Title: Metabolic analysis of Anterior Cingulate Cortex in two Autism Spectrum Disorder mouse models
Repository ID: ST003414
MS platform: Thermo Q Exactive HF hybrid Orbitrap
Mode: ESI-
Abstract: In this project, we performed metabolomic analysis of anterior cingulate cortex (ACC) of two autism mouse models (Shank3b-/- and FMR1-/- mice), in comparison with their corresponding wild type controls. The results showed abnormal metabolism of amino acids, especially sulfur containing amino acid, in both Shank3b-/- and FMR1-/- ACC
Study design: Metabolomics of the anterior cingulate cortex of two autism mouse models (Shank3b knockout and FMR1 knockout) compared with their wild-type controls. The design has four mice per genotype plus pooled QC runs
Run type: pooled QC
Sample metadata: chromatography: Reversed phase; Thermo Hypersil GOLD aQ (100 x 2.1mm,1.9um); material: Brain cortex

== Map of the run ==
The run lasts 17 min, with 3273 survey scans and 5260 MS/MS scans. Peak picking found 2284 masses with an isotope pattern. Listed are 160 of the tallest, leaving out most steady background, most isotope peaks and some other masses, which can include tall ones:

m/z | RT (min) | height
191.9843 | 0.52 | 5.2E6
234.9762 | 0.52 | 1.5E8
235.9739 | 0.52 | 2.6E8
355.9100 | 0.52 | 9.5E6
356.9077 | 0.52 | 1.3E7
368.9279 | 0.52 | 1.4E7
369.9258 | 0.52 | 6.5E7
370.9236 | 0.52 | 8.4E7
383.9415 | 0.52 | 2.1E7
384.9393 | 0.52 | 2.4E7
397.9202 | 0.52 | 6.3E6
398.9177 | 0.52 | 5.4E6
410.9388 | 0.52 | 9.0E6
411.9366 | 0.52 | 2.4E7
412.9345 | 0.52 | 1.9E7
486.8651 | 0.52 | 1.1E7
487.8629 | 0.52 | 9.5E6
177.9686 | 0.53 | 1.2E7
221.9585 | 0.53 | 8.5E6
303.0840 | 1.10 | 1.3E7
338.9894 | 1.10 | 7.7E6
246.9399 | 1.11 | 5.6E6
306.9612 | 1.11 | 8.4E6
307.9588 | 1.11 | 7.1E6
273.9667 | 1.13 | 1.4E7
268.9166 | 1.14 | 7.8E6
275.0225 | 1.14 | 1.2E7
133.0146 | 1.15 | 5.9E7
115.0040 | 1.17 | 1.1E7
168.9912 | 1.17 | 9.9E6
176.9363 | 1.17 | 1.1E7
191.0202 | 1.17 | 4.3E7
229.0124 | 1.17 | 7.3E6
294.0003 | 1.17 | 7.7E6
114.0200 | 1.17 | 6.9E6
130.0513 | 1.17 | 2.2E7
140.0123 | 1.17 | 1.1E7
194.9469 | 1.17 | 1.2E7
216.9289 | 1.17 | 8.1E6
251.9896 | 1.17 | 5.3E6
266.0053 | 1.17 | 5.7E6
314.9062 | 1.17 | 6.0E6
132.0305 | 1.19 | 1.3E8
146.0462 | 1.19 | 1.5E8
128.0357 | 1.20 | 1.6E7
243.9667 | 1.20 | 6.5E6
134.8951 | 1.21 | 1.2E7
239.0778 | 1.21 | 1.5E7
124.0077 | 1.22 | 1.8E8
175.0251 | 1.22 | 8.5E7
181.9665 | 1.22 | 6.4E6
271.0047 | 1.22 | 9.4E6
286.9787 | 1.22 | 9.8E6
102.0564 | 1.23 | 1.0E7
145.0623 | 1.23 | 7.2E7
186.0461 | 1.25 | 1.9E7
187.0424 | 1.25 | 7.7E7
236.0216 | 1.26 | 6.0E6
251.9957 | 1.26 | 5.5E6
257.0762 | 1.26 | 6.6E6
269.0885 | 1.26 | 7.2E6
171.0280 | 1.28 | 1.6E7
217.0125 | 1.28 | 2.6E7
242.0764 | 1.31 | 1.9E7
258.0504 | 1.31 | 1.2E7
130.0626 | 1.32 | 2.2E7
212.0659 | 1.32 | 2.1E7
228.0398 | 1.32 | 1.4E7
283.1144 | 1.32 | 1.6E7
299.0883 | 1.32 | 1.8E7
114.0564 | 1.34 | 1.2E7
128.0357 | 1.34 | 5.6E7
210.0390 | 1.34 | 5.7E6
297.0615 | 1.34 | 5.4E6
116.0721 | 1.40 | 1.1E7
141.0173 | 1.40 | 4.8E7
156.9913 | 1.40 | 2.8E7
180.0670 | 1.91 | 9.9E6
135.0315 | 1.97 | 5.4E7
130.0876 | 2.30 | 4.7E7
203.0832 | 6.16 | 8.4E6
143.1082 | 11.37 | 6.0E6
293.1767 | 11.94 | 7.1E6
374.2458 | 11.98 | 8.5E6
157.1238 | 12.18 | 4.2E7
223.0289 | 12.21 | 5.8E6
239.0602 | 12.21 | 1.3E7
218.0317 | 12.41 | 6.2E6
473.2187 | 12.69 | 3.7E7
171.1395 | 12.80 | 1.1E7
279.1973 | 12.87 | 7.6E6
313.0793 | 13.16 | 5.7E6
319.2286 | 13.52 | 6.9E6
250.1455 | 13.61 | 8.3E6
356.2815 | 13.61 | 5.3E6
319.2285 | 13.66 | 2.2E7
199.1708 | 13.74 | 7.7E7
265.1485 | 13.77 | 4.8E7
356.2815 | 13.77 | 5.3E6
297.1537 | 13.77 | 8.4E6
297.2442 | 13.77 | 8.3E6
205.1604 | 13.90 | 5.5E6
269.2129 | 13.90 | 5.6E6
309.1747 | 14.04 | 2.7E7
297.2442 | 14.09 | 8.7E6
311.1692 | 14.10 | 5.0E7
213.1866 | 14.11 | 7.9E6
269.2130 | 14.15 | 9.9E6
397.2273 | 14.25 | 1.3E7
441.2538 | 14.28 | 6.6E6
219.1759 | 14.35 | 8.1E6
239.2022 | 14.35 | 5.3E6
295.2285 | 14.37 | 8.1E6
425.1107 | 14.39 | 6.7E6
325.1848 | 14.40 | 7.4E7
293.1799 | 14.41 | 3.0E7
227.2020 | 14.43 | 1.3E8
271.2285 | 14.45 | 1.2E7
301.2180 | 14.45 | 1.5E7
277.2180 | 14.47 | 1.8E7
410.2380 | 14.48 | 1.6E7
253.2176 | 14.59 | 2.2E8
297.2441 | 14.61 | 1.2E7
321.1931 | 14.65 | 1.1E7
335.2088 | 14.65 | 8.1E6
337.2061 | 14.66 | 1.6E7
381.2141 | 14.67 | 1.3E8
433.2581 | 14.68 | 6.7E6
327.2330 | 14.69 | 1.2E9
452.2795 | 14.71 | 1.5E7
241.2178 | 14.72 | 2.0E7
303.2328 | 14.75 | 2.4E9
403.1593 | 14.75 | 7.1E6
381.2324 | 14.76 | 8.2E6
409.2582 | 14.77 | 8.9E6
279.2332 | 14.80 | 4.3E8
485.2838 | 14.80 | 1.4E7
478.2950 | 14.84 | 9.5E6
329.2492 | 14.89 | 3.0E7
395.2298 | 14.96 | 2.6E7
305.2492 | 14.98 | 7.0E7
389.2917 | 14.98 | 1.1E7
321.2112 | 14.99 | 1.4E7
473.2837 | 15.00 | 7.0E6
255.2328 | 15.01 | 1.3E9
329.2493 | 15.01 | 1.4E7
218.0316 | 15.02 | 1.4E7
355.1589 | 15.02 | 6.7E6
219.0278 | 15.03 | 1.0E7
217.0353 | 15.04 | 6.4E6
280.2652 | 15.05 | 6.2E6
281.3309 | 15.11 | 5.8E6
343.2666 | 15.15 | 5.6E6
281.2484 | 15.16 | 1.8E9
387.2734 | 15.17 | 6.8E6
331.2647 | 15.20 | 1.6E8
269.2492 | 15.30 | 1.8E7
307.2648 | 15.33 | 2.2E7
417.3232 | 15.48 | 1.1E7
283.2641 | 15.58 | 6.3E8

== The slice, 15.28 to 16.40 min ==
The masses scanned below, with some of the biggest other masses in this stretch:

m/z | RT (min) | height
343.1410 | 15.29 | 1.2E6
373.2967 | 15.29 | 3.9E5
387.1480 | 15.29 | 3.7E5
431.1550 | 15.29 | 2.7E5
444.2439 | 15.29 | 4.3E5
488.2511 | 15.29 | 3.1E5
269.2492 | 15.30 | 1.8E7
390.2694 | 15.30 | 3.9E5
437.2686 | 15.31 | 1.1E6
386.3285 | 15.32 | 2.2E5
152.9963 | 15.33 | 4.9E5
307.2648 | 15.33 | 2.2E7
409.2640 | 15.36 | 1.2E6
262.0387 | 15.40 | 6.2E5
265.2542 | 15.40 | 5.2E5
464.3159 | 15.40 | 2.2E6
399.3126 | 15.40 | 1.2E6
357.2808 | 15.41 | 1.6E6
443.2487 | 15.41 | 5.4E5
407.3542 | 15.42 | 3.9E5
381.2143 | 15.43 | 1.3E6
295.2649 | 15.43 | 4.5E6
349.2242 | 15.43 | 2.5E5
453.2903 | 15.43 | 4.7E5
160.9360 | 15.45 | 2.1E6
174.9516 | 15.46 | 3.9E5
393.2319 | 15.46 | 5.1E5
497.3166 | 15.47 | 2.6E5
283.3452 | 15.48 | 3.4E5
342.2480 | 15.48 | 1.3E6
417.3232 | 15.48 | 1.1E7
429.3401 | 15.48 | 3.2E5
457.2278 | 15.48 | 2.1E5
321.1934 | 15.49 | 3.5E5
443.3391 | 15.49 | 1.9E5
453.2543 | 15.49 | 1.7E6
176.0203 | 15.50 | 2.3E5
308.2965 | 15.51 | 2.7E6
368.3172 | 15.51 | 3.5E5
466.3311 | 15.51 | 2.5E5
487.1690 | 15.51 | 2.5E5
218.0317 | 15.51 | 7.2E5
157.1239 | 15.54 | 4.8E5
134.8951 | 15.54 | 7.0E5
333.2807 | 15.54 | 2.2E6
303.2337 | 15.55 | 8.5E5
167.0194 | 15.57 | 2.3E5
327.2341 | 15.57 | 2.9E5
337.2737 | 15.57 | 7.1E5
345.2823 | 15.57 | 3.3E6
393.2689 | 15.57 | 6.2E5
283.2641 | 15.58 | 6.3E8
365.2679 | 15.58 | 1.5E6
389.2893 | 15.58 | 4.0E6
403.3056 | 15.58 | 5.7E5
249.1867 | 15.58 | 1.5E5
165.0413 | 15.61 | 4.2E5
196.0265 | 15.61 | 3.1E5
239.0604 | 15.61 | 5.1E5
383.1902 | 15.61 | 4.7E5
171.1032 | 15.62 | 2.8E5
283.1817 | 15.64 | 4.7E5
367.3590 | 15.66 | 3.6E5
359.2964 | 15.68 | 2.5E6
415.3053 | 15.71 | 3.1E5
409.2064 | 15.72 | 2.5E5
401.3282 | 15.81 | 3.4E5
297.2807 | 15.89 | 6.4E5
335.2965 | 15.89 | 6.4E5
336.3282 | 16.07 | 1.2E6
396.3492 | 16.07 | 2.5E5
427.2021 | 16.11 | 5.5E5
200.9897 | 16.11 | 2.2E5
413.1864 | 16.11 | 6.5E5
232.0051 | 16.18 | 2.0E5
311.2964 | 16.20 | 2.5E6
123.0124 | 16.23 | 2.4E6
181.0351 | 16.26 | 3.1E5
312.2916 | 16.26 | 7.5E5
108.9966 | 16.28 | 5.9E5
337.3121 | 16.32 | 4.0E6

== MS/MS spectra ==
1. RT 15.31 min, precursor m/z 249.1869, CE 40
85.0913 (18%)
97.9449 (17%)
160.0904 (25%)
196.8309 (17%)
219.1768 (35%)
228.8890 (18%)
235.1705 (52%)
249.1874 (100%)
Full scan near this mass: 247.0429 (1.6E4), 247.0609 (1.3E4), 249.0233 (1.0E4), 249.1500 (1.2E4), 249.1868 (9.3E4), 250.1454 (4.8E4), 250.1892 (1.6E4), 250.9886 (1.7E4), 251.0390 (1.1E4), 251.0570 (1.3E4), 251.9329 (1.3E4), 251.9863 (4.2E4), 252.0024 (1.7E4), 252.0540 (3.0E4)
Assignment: Likely formula C16H26O2 ([M-H]-, ion C16H25O2-). Likely class: Benzene and substituted derivatives.
Peak formulas, by exact mass:
- 160.0904: C11H12O-•
- 219.1768: C15H23O- (loss of CH2O)
- 235.1705: C15H23O2- (loss of CH2)
- 249.1874: precursor
Structure candidates for C16H26O2 [M-H]-, most likely first:
- 2,6-ditert-butyl-4-(methoxymethyl)phenol, COCc1cc(C(C)(C)C)c(O)c(C(C)(C)C)c1 (26%)
- 4-(methoxymethyl)-2,6-bis(2-methylpropyl)phenol, COCc1cc(CC(C)C)c(O)c(CC(C)C)c1 (6%)
- Cc1cc(C(C)(C)CC(C)(C)C)cc(CO)c1O (6%)
- 2,6-di(butan-2-yl)-4-(methoxymethyl)phenol, CCC(C)c1cc(COC)cc(C(C)CC)c1O (4%)
- none of these (58%)

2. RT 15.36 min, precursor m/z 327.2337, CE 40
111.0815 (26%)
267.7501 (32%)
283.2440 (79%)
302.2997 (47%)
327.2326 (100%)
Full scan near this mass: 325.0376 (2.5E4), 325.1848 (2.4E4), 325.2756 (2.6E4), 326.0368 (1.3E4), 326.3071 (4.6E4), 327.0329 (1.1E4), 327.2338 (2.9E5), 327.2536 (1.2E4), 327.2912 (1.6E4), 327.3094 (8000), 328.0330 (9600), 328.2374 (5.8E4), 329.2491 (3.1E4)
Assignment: Ion formula C22H31O2-; adduct and structure open.
Peak formulas, by exact mass:
- 111.0815: C7H11O-
- 283.2440: C21H31- (loss of CO2)
- 327.2326: precursor

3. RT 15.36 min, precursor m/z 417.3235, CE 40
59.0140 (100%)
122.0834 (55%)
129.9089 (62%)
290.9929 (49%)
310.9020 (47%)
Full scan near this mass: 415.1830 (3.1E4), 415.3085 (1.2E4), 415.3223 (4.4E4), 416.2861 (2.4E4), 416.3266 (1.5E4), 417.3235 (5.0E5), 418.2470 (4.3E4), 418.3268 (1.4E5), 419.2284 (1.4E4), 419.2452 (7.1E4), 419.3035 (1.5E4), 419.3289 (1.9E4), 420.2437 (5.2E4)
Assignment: Ion formula probably C23H45O6-. Some main peaks are unassigned, so the spectrum may be mixed.

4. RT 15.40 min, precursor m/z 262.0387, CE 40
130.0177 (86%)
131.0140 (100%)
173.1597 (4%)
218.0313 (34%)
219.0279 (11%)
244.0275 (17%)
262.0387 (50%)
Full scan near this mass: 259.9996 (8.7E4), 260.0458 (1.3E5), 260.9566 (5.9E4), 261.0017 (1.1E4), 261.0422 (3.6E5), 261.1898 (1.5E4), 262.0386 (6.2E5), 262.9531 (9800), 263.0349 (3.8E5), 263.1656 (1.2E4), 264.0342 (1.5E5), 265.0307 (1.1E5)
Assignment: Reads as metal adduct ion.

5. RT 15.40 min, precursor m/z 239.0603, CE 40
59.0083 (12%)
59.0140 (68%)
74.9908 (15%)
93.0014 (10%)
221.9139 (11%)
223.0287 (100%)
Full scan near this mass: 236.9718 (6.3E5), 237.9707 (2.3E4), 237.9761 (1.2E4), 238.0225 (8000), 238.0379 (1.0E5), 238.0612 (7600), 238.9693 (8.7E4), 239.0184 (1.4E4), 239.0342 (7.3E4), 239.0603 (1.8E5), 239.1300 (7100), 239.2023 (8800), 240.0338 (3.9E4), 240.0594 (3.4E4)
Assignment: Ion formula probably C8H15O6S-. The spectrum may be mixed.
Peak formulas, by exact mass:
- 59.0140: C2H3O2-
- 74.9908: C2H3OS-
- 93.0014: C2H5O2S-
- 223.0287: C7H11O6S- (loss of CH4)

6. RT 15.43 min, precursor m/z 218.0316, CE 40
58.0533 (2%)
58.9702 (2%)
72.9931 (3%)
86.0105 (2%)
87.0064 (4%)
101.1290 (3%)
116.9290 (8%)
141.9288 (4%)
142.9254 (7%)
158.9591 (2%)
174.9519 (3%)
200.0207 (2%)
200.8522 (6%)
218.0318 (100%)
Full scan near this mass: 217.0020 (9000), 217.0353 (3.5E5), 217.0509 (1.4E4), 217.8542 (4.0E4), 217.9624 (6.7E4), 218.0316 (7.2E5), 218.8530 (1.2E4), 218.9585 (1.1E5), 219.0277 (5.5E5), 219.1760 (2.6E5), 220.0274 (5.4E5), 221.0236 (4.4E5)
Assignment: Reads as inorganic or metal-containing ion. This scan alone may not settle the call.

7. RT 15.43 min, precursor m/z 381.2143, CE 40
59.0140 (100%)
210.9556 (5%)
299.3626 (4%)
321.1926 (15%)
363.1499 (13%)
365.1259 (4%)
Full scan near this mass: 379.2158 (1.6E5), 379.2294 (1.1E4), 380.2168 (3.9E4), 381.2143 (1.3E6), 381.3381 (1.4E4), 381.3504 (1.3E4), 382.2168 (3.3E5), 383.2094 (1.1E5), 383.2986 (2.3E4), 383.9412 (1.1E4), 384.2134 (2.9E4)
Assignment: Mass differences fit C2H4O2 to 321.1926. Formula candidates: C17H33O9-, score 0.51. If C17H33O9-: peaks explained: 321.1926 C15H29O7-, 59.0140 C2H3O2-. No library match.

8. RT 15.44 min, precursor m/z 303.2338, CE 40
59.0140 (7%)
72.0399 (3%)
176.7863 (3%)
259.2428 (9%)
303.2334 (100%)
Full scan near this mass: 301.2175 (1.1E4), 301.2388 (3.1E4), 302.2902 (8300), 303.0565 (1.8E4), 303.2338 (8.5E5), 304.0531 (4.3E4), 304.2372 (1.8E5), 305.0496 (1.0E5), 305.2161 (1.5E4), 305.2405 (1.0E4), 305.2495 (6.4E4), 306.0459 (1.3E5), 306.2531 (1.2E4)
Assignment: Likely formula C20H32O2 ([M-H]-, ion C20H31O2-). Likely class: Fatty Acyls.
Peak formulas, by exact mass:
- 59.0140: C2H3O2-
- 259.2428: C19H31- (loss of CO2)
- 303.2334: precursor

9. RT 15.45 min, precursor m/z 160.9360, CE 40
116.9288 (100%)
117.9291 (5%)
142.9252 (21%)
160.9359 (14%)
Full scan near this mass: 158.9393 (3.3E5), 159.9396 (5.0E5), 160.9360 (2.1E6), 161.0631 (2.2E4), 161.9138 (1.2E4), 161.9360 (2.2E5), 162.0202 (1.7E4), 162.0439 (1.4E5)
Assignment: Reads as inorganic or metal-containing ion.

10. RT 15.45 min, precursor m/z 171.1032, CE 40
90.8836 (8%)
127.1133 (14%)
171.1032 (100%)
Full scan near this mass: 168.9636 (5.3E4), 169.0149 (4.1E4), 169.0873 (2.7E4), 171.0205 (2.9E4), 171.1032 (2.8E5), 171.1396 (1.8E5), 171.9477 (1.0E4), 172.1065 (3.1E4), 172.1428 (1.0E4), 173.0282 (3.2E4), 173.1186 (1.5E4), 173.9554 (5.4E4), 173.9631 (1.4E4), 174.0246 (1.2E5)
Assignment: Ion formula C9H15O3-; adduct and structure open. This scan alone may not settle the call.
Peak formulas, by exact mass:
- 127.1133: C8H15O- (loss of CO2)
- 171.1032: precursor

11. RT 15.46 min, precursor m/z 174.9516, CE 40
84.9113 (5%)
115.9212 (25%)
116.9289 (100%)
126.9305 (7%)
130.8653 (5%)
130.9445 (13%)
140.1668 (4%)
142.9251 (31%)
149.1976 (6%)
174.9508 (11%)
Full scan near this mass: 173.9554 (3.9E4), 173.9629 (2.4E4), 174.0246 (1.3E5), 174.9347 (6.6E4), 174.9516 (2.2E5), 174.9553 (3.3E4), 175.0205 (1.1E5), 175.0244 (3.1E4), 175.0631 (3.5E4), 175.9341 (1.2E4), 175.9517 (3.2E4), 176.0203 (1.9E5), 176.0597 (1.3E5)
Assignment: Reads as inorganic or metal-containing ion. The spectrum may be mixed.

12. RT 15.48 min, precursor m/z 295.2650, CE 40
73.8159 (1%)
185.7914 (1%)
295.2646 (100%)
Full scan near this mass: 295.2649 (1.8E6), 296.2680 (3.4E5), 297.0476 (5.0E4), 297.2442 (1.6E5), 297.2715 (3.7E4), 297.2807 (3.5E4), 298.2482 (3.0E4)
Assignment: Ion formula probably C19H35O2-. This scan alone may not settle the call.

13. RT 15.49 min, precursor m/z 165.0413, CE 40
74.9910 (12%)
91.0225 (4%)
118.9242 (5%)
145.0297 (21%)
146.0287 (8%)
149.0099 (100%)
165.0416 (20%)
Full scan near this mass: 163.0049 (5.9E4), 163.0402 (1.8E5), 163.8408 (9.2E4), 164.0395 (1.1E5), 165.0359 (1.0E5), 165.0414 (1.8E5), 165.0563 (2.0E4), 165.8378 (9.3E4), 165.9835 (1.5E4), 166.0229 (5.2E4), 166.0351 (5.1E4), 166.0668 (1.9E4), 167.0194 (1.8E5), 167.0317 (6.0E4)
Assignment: Formula candidates: C6H13OS2-, score 0.29. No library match.

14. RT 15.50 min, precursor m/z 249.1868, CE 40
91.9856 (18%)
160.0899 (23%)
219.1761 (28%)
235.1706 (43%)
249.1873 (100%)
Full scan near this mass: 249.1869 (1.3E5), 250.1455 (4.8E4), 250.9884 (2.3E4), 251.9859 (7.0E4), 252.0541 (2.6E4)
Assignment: Likely formula C16H26O2 ([M-H]-, ion C16H25O2-). Likely class: Benzene and substituted derivatives.
Peak formulas, by exact mass:
- 160.0899: C11H12O-•
- 219.1761: C15H23O- (loss of CH2O)
- 235.1706: C15H23O2- (loss of CH2)
- 249.1873: precursor
Structure candidates for C16H26O2 [M-H]-, most likely first:
- 2,6-ditert-butyl-4-(methoxymethyl)phenol, COCc1cc(C(C)(C)C)c(O)c(C(C)(C)C)c1 (28%)
- 4-(methoxymethyl)-2,6-bis(2-methylpropyl)phenol, COCc1cc(CC(C)C)c(O)c(CC(C)C)c1 (6%)
- Cc1cc(C(C)(C)CC(C)(C)C)cc(CO)c1O (6%)
- 2,6-di(butan-2-yl)-4-(methoxymethyl)phenol, CCC(C)c1cc(COC)cc(C(C)CC)c1O (4%)
- none of these (56%)

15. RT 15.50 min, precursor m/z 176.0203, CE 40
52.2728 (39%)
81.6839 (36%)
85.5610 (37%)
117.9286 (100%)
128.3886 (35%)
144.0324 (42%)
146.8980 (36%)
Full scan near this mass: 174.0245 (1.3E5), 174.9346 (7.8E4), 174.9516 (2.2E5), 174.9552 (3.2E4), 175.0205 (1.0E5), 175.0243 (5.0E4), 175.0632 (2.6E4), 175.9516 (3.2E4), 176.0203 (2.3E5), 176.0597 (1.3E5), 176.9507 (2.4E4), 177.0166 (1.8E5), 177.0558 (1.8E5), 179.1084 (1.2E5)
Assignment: Reads as inorganic or metal-containing ion.

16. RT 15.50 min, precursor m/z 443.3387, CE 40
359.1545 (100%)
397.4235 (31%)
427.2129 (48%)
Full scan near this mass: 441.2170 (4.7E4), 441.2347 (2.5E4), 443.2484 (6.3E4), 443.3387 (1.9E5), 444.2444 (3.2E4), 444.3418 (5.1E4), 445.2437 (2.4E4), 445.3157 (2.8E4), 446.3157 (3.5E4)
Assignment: Ion formula probably C25H47O6-. Some main peaks are unassigned, so the spectrum may be mixed.

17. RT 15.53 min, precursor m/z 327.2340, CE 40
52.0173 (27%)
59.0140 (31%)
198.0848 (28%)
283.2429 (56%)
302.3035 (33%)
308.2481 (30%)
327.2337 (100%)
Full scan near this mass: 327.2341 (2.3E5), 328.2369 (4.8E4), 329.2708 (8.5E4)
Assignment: Ion formula probably C22H31O2-.

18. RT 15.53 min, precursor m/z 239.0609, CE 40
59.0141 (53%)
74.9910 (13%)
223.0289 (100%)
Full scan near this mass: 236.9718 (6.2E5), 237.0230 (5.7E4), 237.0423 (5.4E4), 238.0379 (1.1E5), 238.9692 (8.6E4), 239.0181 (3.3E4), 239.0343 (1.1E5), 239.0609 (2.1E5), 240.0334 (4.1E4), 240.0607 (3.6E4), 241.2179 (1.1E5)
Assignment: Ion formula probably C8H15O6S-. The spectrum may be mixed.
Peak formulas, by exact mass:
- 59.0141: C2H3O2-
- 74.9910: C2H3OS-
- 223.0289: C7H11O6S- (loss of CH4)

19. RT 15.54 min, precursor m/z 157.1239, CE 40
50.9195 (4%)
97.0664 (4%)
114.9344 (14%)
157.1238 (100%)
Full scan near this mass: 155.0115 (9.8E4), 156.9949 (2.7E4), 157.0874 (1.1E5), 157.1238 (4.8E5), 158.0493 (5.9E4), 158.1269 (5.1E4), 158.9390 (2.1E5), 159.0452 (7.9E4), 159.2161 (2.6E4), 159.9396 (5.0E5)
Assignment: Ion formula C9H17O2-; adduct and structure open.

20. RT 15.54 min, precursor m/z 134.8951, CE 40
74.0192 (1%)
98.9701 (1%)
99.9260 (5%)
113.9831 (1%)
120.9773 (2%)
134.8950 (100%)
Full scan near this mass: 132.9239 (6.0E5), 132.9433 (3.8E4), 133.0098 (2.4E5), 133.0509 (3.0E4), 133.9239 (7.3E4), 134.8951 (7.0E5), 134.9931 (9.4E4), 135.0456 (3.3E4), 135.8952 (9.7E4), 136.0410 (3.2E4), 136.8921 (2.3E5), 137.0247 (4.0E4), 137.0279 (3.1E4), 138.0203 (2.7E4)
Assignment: Reads as inorganic or metal-containing ion.

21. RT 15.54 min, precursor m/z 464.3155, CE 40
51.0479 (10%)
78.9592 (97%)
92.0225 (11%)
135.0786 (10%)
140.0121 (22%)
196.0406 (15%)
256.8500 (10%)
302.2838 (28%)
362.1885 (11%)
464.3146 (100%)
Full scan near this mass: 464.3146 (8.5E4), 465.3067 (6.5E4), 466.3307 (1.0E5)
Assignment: Likely formula C23H48NO6P ([M-H]-, ion C23H47NO6P-). Likely class: Glycerophospholipids.
Peak formulas, by exact mass:
- 78.9592: O3P-
- 140.0121: C2H7NO4P-
- 464.3146: precursor

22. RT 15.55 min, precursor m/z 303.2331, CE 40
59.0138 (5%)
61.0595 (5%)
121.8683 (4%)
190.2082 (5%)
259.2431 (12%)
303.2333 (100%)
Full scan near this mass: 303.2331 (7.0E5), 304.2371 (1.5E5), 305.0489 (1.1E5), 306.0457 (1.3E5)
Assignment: Likely formula C20H32O2 ([M-H]-, ion C20H31O2-). Likely class: Fatty Acyls.
Peak formulas, by exact mass:
- 59.0138: C2H3O2-
- 259.2431: C19H31- (loss of CO2)
- 303.2333: precursor

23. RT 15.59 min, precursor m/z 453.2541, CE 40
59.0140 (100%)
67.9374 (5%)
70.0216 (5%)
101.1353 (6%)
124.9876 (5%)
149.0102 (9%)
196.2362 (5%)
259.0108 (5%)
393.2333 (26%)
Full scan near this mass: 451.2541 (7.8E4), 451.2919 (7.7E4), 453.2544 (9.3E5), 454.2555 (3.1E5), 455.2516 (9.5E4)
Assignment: Mass differences fit C2H4O2 to 393.2333. Formula candidates: C21H41O8S-, score 0.13. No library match.

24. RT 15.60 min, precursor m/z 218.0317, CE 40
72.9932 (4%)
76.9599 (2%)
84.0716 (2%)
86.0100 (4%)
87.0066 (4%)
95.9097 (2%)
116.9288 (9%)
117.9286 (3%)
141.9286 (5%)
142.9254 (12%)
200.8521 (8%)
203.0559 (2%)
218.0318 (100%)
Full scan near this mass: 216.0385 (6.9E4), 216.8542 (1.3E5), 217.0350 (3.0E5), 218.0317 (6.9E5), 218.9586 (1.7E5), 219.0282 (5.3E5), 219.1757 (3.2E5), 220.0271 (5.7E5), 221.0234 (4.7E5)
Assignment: Reads as inorganic or metal-containing ion.

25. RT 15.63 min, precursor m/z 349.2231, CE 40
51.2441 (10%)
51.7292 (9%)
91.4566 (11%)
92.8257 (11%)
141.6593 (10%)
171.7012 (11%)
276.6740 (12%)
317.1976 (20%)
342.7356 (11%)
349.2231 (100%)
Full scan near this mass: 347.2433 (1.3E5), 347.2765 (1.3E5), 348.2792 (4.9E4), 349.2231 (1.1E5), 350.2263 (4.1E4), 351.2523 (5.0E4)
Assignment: Ion formula probably C17H33O7-. This scan alone may not settle the call.

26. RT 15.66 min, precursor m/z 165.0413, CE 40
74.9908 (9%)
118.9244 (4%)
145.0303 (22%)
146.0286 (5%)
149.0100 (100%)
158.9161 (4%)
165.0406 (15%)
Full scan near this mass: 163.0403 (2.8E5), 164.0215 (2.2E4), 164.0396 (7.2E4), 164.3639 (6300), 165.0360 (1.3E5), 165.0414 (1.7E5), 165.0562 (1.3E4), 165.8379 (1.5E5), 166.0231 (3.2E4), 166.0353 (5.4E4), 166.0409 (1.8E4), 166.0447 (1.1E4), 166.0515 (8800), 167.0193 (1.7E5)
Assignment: Formula candidates: C6H13OS2-, score 0.48. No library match.

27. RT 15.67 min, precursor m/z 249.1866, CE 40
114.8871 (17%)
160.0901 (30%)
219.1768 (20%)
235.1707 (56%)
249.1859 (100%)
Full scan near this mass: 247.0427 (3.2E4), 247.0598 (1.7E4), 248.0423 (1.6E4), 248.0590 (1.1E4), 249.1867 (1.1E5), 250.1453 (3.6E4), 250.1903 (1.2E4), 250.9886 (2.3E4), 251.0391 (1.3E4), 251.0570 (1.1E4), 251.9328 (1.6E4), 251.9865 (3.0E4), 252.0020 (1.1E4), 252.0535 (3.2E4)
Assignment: Likely formula C16H26O2 ([M-H]-, ion C16H25O2-). Likely class: Benzene and substituted derivatives.
Peak formulas, by exact mass:
- 160.0901: C11H12O-•
- 219.1768: C15H23O- (loss of CH2O)
- 235.1707: C15H23O2- (loss of CH2)
- 249.1859: precursor
Structure candidates for C16H26O2 [M-H]-, most likely first:
- 2,6-ditert-butyl-4-(methoxymethyl)phenol, COCc1cc(C(C)(C)C)c(O)c(C(C)(C)C)c1 (28%)
- 4-(methoxymethyl)-2,6-bis(2-methylpropyl)phenol, COCc1cc(CC(C)C)c(O)c(CC(C)C)c1 (6%)
- Cc1cc(C(C)(C)CC(C)(C)C)cc(CO)c1O (6%)
- 2,6-di(butan-2-yl)-4-(methoxymethyl)phenol, CCC(C)c1cc(COC)cc(C(C)CC)c1O (4%)
- none of these (56%)

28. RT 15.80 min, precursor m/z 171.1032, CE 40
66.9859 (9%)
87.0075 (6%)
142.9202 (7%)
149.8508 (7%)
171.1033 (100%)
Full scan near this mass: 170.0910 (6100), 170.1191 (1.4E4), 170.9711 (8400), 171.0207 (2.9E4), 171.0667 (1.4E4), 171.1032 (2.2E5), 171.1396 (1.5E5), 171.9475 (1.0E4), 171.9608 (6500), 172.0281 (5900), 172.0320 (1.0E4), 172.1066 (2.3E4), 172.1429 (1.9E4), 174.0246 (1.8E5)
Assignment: Ion formula probably C9H15O3-.

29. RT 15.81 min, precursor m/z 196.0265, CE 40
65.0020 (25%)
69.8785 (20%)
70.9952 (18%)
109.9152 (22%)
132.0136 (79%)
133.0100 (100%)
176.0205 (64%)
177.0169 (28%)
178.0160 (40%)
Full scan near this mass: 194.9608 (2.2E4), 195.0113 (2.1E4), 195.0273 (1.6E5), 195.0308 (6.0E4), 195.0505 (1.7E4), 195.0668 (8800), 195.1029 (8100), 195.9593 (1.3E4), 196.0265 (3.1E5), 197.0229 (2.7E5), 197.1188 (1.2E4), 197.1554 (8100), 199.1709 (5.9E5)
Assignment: Mass differences fit H2O to 178.0160, HF to 176.0205. Formula: undetermined. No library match.

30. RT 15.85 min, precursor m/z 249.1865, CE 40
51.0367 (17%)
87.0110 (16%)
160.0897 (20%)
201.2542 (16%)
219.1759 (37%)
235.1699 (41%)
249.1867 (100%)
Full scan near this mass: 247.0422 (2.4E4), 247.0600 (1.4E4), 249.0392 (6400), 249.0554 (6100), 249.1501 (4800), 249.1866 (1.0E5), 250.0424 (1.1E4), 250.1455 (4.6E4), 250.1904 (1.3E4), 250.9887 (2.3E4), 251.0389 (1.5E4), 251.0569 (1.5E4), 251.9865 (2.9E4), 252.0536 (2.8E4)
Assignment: Likely formula C16H26O2 ([M-H]-, ion C16H25O2-).

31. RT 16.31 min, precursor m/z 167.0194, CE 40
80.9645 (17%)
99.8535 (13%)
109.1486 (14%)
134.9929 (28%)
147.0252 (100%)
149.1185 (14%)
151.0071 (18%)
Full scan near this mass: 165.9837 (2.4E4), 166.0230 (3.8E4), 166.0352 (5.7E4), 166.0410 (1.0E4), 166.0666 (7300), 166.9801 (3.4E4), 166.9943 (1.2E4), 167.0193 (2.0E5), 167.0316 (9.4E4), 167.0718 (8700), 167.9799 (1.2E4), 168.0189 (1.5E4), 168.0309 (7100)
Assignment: Mass differences fit CH4O to 134.9929. Formula: undetermined. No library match.

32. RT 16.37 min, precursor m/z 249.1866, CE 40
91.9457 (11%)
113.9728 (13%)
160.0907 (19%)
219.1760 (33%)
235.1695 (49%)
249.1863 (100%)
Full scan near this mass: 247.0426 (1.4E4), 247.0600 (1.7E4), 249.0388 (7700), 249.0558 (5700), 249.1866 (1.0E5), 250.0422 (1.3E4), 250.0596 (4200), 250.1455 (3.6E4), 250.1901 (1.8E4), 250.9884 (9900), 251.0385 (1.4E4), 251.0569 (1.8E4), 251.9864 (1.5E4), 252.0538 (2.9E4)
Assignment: Ion formula C16H25O2-; adduct and structure open.

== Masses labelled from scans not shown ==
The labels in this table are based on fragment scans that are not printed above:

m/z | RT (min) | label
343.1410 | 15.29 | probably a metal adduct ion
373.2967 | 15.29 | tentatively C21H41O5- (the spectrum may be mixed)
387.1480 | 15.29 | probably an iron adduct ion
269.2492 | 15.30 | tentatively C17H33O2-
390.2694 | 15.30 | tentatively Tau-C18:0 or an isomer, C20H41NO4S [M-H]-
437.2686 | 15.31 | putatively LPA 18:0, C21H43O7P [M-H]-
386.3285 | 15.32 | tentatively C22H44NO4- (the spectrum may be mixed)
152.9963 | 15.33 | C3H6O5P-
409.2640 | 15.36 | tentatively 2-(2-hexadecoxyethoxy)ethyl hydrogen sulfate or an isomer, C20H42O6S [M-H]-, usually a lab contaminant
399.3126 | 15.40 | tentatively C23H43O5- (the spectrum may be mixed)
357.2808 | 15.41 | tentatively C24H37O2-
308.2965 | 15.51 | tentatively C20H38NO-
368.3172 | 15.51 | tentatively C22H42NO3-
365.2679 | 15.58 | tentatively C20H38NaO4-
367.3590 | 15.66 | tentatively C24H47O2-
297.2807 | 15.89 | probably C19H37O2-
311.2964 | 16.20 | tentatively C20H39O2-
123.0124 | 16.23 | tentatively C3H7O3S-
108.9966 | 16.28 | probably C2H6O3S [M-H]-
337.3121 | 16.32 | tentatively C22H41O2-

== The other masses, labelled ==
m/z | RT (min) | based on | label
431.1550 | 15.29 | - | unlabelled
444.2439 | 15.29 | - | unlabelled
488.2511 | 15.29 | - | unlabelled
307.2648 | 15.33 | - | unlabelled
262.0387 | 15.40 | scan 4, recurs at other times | probably a metal adduct ion (perhaps background, or a peak's tail)
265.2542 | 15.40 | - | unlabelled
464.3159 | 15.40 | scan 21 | probably C23H48NO6P [M-H]-
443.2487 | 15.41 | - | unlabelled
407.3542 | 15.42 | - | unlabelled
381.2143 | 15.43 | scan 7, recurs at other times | unlabelled (perhaps background, or a peak's tail)
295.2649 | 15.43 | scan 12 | tentatively C19H35O2-
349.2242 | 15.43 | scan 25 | tentatively C17H33O7-
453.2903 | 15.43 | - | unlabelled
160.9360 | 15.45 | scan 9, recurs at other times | probably an inorganic or metal-containing ion (perhaps background, or a peak's tail)
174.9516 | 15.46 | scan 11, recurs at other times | probably an inorganic or metal-containing ion (perhaps background, or a peak's tail)
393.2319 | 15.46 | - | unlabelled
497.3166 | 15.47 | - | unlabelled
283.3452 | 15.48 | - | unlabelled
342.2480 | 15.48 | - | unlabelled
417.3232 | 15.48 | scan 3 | tentatively C23H45O6- (the spectrum may be mixed)
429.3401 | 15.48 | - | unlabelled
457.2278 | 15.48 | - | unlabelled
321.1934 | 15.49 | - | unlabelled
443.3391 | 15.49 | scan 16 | tentatively C25H47O6- (the spectrum may be mixed)
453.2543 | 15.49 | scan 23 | unlabelled
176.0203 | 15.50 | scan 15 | probably an inorganic or metal-containing ion
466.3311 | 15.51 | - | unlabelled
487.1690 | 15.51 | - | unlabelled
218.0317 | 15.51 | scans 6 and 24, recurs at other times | probably an inorganic or metal-containing ion (perhaps background, or a peak's tail)
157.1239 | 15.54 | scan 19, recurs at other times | probably C9H17O2- (perhaps background, or a peak's tail)
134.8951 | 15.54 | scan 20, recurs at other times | probably an inorganic or metal-containing ion (perhaps background, or a peak's tail)
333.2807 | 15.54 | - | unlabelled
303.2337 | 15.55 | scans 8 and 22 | probably C20H32O2 [M-H]-
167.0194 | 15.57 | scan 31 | unlabelled
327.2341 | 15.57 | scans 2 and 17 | C22H31O2-
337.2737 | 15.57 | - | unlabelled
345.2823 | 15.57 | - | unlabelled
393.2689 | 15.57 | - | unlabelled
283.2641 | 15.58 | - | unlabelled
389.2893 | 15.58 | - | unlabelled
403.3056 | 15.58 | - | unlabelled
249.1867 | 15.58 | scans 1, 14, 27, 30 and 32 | probably C16H26O2 [M-H]-
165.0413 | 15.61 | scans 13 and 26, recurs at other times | unlabelled (perhaps background, or a peak's tail)
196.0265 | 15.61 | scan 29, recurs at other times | unlabelled (perhaps background, or a peak's tail)
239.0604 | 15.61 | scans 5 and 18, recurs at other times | tentatively C8H15O6S- (the spectrum may be mixed) (perhaps background, or a peak's tail)
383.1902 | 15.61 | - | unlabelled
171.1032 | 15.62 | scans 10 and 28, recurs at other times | probably C9H15O3- (perhaps background, or a peak's tail)
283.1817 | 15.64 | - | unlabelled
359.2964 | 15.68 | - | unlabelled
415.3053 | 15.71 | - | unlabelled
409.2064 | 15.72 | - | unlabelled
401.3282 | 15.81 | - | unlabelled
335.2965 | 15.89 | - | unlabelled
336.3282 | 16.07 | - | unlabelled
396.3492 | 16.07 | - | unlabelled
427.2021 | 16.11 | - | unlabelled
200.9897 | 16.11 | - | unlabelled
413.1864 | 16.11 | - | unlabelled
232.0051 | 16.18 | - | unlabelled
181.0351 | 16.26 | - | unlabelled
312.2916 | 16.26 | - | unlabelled